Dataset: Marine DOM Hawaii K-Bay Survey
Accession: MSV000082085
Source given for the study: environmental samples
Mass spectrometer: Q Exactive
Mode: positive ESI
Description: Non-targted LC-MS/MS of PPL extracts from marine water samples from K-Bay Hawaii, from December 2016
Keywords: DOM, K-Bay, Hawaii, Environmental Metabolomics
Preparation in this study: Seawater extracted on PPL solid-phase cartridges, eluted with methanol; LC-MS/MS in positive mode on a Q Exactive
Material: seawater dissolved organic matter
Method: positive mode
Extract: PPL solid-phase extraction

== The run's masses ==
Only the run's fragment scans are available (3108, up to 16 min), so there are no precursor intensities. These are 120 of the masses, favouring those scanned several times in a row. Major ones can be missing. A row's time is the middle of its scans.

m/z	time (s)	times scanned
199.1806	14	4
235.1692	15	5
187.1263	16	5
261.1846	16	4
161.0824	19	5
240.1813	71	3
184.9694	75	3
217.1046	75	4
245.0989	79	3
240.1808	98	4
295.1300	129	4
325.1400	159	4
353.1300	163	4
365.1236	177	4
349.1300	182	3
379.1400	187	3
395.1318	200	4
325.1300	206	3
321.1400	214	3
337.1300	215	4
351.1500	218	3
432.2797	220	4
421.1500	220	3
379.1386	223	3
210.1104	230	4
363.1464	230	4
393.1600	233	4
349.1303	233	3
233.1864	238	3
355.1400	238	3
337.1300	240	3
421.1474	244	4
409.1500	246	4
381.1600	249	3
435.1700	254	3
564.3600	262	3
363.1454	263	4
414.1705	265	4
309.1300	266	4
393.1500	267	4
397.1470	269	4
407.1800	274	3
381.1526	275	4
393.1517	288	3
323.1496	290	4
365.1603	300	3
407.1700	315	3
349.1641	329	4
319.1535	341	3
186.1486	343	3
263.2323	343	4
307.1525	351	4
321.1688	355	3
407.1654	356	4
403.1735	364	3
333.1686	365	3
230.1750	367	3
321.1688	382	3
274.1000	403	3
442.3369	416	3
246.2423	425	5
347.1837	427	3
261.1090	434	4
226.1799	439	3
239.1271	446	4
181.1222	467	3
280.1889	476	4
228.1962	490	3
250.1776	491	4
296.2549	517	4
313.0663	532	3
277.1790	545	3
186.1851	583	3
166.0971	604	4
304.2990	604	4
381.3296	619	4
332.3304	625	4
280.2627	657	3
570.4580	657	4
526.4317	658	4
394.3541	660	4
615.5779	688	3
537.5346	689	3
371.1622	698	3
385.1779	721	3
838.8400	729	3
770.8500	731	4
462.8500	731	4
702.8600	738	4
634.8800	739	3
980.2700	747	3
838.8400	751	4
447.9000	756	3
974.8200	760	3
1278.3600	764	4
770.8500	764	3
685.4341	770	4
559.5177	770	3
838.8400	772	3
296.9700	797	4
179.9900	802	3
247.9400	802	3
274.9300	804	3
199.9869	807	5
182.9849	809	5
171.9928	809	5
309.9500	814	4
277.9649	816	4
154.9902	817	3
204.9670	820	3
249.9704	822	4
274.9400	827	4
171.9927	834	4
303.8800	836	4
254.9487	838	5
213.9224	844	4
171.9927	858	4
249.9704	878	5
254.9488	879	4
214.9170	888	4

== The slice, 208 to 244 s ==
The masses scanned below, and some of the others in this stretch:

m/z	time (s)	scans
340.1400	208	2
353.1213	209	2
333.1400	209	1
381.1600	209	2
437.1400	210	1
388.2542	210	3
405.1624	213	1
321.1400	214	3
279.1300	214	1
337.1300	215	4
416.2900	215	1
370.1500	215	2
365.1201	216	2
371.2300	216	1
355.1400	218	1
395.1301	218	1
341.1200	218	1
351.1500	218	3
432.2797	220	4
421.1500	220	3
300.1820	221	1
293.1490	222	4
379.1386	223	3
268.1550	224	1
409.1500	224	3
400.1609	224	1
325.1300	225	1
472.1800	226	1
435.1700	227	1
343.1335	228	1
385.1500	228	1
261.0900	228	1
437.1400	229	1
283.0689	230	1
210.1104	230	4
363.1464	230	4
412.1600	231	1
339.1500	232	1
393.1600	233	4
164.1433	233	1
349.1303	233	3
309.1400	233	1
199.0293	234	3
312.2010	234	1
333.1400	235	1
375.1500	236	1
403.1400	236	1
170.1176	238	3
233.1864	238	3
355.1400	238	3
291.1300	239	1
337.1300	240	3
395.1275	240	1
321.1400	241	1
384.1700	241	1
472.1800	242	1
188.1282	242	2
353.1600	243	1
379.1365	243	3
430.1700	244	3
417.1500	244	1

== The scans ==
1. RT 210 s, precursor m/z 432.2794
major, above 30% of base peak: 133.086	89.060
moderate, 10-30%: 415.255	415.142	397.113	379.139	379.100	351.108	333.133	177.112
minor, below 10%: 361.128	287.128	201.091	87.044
Ion formula probably C18H42NO10+.
Peak formulas, by exact mass: 415.255: C18H39O10+ (NH3 lost) | 201.091: C13H13O2+ | 177.112: C8H17O4+ | 133.086: C6H13O3+ | 89.060: C4H9O2+ | 87.044: C4H7O2+

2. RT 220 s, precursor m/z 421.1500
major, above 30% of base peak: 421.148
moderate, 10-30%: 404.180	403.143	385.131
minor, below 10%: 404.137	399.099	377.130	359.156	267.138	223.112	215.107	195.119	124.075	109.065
Ion formula probably C21H25O9+. A better scan would help confirm this.

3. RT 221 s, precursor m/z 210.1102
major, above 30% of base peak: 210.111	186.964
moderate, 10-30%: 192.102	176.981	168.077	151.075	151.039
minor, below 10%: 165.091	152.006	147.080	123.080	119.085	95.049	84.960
Ion formula probably C9H17NNaO3+. Another ion of the same compound would help confirm this.

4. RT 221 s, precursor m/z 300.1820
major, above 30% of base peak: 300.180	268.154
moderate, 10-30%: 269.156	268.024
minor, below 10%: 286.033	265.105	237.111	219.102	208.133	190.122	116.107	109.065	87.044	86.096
Ion formula probably C15H26NO5+. A better scan would help confirm this.
Peak formulas, by exact mass: 300.180: C15H26NO5+ (precursor) | 268.154: C14H22NO4+ (CH4O lost) | 237.111: C13H17O4+ | 219.102: C13H15O3+ | 208.133: C12H18NO2+ (C3H8O3 lost) | 190.122: C12H16NO+ | 116.107: C6H14NO+ | 109.065: C7H9O+ | 87.044: C4H7O2+ | 86.096: C5H12N+

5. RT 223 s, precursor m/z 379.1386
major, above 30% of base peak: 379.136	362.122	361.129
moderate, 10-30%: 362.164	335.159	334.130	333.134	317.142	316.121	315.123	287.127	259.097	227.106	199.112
C19H23O8+; most likely C19H22O8 as [M+H]+. No structure assigned. A better scan would help confirm this.
Peak formulas, by exact mass: 379.136: C19H23O8+ (precursor) | 361.129: C19H21O7+ (H2O lost) | 333.134: C18H21O6+ (CH2O2 lost) | 315.123: C18H19O5+ (CH2O2 + H2O lost) | 287.127: C17H19O4+ (C2H4O4 lost) | 259.097: C15H15O4+ | 227.106: C15H15O2+ | 199.112: C14H15O+

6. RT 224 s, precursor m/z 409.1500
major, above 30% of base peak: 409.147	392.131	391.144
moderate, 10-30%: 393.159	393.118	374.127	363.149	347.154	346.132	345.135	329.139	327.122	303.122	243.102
The ion is C20H25O9+. A better scan would help confirm this.
Peak formulas, by exact mass: 409.147: C20H25O9+ (precursor) | 393.118: C19H21O9+ (CH4 lost) | 345.135: C19H21O6+ (CH2O2 + H2O lost) | 329.139: C19H21O5+ (CH4O4 lost) | 327.122: C19H19O5+ | 303.122: C17H19O5+ | 243.102: C15H15O3+

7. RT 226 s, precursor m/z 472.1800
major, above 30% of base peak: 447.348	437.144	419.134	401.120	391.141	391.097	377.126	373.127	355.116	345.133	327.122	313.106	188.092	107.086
Neutral losses: H2O + NH3 to 437.144. By mass alone: 107.086 C8H11+.

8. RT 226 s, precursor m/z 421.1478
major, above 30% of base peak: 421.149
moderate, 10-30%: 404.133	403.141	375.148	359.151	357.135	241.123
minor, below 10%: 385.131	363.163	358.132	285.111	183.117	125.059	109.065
Ion formula probably C21H25O9+.
Peak formulas, by exact mass: 421.149: C21H25O9+ (precursor) | 403.141: C21H23O8+ (H2O lost) | 359.151: C20H23O6+ (CH2O3 lost) | 357.135: C20H21O6+ (CH2O2 + H2O lost) | 285.111: C17H17O4+ | 241.123: C16H17O2+ | 183.117: C14H15+ | 125.059: C7H9O2+ | 109.065: C7H9O+

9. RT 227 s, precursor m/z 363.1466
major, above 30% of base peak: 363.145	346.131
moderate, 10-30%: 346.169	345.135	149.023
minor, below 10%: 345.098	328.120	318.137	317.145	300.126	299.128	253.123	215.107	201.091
Neutral losses: H2O to 345.135.

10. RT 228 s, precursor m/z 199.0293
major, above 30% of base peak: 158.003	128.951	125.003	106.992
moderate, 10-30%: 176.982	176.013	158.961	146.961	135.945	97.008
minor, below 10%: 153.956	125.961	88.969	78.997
Reads as inorganic or metal-containing ion. A better scan would help confirm this.

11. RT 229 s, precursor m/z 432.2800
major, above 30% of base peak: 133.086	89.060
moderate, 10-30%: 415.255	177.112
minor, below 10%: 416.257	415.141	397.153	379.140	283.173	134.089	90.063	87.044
[M+NH4]+ of C18H38O10, probably Nonaethylene glycol, OCCOCCOCCOCCOCCOCCOCCOCCOCCO. Class: Organooxygen compounds.
Chance of each structure for C18H38O10 [M+NH4]+: 0.86 Nonaethylene glycol, OCCOCCOCCOCCOCCOCCOCCOCCOCCO | 0.14 other
Peak formulas, by exact mass: 415.255: C18H39O10+ (NH3 lost) | 177.112: C8H17O4+ from *CCOCCOCCOCCO | 133.086: C6H13O3+ from *CCOCCOCCO | 89.060: C4H9O2+ from *CCOCCO | 87.044: C4H7O2+

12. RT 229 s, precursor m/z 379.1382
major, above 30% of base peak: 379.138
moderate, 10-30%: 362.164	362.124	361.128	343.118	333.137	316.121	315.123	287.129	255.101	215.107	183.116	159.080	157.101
C19H23O8+; most likely C19H22O8 as [M+H]+. No structure assigned. A better scan would help confirm this.
Peak formulas, by exact mass: 379.138: C19H23O8+ (precursor) | 361.128: C19H21O7+ (H2O lost) | 343.118: C19H19O6+ (2 H2O lost) | 315.123: C18H19O5+ (CH2O2 + H2O lost) | 287.129: C17H19O4+ (C2H4O4 lost) | 255.101: C16H15O3+ | 215.107: C14H15O2+ | 183.116: C14H15+ | 159.080: C11H11O+ | 157.101: C12H13+

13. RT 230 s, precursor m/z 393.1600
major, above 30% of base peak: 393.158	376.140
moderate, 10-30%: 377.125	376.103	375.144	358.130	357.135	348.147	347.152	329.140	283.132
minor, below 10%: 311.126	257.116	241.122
Unknown.

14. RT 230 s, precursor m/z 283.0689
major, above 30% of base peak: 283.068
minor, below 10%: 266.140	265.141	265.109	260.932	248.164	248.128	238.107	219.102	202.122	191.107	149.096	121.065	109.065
Unknown.

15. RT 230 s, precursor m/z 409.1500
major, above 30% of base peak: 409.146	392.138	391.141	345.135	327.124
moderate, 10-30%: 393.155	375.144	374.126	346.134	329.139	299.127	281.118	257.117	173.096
Neutral losses: H2O to 391.141, CH2O2 + H2O to 345.135.

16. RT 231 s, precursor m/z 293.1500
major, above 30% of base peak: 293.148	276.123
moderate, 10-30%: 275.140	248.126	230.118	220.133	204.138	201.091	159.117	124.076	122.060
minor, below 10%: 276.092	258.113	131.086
C15H21N2O4+; most likely C15H20N2O4 as [M+H]+. No structure assigned.
Chance of each structure for C15H20N2O4 [M+H]+: 0.17 Bripiodionen, CC(C)C1OC(=C2C(=O)C(CC(N)=O)N=C2O)C=CC1C | 0.09 Epiderstatin, CC1CC(C)C(O)=NC1=CC(=O)CC1CC(=O)N=C(O)C1 | 0.74 other
Peak formulas, by exact mass: 293.148: C15H21N2O4+ (precursor) | 276.123: C15H18NO4+ (NH3 lost) | 275.140: C15H19N2O3+ (H2O lost) | 258.113: C15H16NO3+ (H2O + NH3 lost) | 230.118: C14H16NO2+ (CH5NO2 lost) | 220.133: C13H18NO2+ (C2H3NO2 lost) | 204.138: C13H18NO+ (C2H3NO3 lost) | 201.091: C13H13O2+ (C2H8N2O2 lost) | 159.117: C12H15+ | 131.086: C10H11+ | 124.076: C7H10NO+ | 122.060: C7H8NO+

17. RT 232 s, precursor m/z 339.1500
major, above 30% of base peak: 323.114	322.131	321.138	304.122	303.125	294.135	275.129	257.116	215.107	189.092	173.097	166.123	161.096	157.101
By mass alone: 166.123 C10H16NO+, 157.101 C12H13+.

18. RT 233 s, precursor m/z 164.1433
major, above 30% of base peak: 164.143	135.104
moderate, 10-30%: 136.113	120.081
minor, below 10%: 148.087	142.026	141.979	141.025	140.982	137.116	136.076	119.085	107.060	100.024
Ion formula probably C11H18N+. This spectrum alone may not be enough to confirm it.
Chance of each structure for C11H17N [M+H]+: 0.35 N,N-diethyl-3-methylaniline, CCN(CC)c1cccc(C)c1 | 0.03 N,N-diethyl-4-methylaniline, CCN(CC)c1ccc(C)cc1 | 0.62 other
Peak formulas, by exact mass: 164.143: C11H18N+ (precursor) | 136.113: C9H14N+ (C2H4 lost) | 135.104: C9H13N+• | 120.081: C8H10N+ (C3H8 lost)

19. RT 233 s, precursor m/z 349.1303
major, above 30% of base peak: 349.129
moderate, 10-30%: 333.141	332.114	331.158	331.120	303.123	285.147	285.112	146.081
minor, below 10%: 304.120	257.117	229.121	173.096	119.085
Ion formula probably C18H21O7+. A better scan would help confirm this.
Peak formulas, by exact mass: 349.129: C18H21O7+ (precursor) | 331.120: C18H19O6+ (H2O lost) | 303.123: C17H19O5+ (CH2O2 lost) | 285.112: C17H17O4+ (CH2O2 + H2O lost) | 257.117: C16H17O3+ (C2H4O4 lost) | 229.121: C15H17O2+ | 173.096: C12H13O+ | 119.085: C9H11+

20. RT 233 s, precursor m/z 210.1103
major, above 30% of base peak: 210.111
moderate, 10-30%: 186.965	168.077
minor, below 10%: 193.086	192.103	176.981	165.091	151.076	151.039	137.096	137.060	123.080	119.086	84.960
The ion is C9H17NNaO3+. Another ion of the same compound would help confirm this.

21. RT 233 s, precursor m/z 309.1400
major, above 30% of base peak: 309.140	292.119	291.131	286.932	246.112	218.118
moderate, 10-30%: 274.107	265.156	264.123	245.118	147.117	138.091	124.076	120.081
Neutral losses: H2O to 291.131. By mass alone: 120.081 C8H10N+. Often a marker: 120.081 (phenylalanine immonium); isomers are possible.

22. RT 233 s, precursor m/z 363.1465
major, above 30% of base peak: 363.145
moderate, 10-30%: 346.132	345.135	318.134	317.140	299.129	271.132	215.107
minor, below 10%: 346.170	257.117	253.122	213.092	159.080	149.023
Neutral losses: H2O to 345.135, CH2O2 to 317.140, CH2O2 + H2O to 299.129.

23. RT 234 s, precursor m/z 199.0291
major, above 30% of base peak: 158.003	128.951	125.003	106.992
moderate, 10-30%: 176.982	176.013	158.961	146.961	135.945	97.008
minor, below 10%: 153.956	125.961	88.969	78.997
Reads as inorganic or metal-containing ion. A better scan would help confirm this.

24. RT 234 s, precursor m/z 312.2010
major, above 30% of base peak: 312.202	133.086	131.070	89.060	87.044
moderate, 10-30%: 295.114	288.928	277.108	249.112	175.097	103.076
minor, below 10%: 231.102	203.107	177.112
C13H30NO7+; most likely C13H26O7 as [M+NH4]+. No structure assigned.
Chance of each structure for C13H26O7 [M+NH4]+: 0.10 COCCOCCOCCOCCOCCC(=O)OC | 0.90 other
Peak formulas, by exact mass: 312.202: C13H30NO7+ (precursor) | 177.112: C8H17O4+ | 133.086: C6H13O3+ | 131.070: C6H11O3+ | 103.076: C5H11O2+ | 89.060: C4H9O2+ | 87.044: C4H7O2+

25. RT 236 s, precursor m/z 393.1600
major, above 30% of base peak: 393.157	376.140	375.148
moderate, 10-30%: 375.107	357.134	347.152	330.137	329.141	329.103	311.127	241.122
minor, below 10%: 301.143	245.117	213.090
Neutral losses: H2O to 375.148.

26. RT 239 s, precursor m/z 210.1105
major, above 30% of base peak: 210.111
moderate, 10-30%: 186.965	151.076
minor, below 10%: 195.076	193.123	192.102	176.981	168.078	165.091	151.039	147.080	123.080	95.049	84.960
The ion is C9H17NNaO3+. Another ion of the same compound would help confirm this.

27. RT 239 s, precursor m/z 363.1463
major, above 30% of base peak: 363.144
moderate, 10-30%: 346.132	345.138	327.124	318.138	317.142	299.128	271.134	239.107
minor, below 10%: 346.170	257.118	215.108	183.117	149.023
Neutral losses: H2O to 345.138, 2 H2O to 327.124, CH2O2 to 317.142.

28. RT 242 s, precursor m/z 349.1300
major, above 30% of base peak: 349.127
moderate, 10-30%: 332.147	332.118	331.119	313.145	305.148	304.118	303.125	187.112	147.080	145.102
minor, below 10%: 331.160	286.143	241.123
Ion formula probably C18H21O7+. A better scan would help confirm this.
Peak formulas, by exact mass: 349.127: C18H21O7+ (precursor) | 331.119: C18H19O6+ (H2O lost) | 303.125: C17H19O5+ (CH2O2 lost) | 241.123: C16H17O2+ | 187.112: C13H15O+ | 147.080: C10H11O+ | 145.102: C11H13+

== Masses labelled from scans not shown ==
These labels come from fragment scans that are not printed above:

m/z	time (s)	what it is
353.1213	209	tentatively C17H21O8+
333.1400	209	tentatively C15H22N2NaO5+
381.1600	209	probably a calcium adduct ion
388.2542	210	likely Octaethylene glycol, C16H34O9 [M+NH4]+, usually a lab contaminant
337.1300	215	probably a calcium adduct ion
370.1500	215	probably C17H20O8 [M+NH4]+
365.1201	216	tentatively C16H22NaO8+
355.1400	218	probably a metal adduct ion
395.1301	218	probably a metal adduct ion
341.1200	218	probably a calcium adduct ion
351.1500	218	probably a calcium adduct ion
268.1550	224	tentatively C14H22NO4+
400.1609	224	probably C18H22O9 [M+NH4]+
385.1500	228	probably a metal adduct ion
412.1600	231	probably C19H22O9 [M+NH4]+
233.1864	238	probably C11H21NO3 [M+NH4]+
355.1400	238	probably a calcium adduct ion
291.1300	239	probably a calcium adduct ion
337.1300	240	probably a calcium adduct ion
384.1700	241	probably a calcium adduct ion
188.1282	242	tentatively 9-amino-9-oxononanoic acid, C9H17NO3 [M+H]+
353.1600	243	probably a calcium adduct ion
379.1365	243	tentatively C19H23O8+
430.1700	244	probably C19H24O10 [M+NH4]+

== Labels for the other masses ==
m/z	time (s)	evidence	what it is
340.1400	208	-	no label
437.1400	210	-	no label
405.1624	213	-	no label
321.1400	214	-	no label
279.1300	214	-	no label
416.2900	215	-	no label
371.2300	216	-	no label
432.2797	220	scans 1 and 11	likely Nonaethylene glycol, C18H38O10 [M+NH4]+, usually a lab contaminant
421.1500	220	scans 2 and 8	tentatively C21H25O9+
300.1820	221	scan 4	tentatively C15H26NO5+
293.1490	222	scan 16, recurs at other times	probably C15H20N2O4 [M+H]+ (perhaps background, or a peak's tail)
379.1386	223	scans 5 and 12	probably C19H22O8 [M+H]+
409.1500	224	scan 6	probably C20H25O9+
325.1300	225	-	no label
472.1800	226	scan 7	no label
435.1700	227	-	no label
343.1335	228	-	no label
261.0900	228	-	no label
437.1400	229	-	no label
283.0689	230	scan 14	no label
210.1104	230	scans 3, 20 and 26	tentatively C9H17NNaO3+
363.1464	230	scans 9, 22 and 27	no label
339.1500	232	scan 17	no label
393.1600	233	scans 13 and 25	no label
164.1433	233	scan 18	tentatively C11H18N+
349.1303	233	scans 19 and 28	tentatively C18H21O7+
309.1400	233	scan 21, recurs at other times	no label (perhaps background, or a peak's tail)
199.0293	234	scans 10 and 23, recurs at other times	probably an inorganic or metal-containing ion (perhaps background, or a peak's tail)
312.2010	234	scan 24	probably C13H26O7 [M+NH4]+
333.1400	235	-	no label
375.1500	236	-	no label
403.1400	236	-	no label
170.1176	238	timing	probably [M+H-H2O]+ of the molecule that gives 188.1282 (tentatively 9-amino-9-oxononanoic acid)
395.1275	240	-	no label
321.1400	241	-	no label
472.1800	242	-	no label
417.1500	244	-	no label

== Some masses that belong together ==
- At 242 s, 2 masses probably come from one molecule, tentatively 9-amino-9-oxononanoic acid (C9H17NO3): 188.1282 [M+H]+ and 170.1176 [M+H-H2O]+.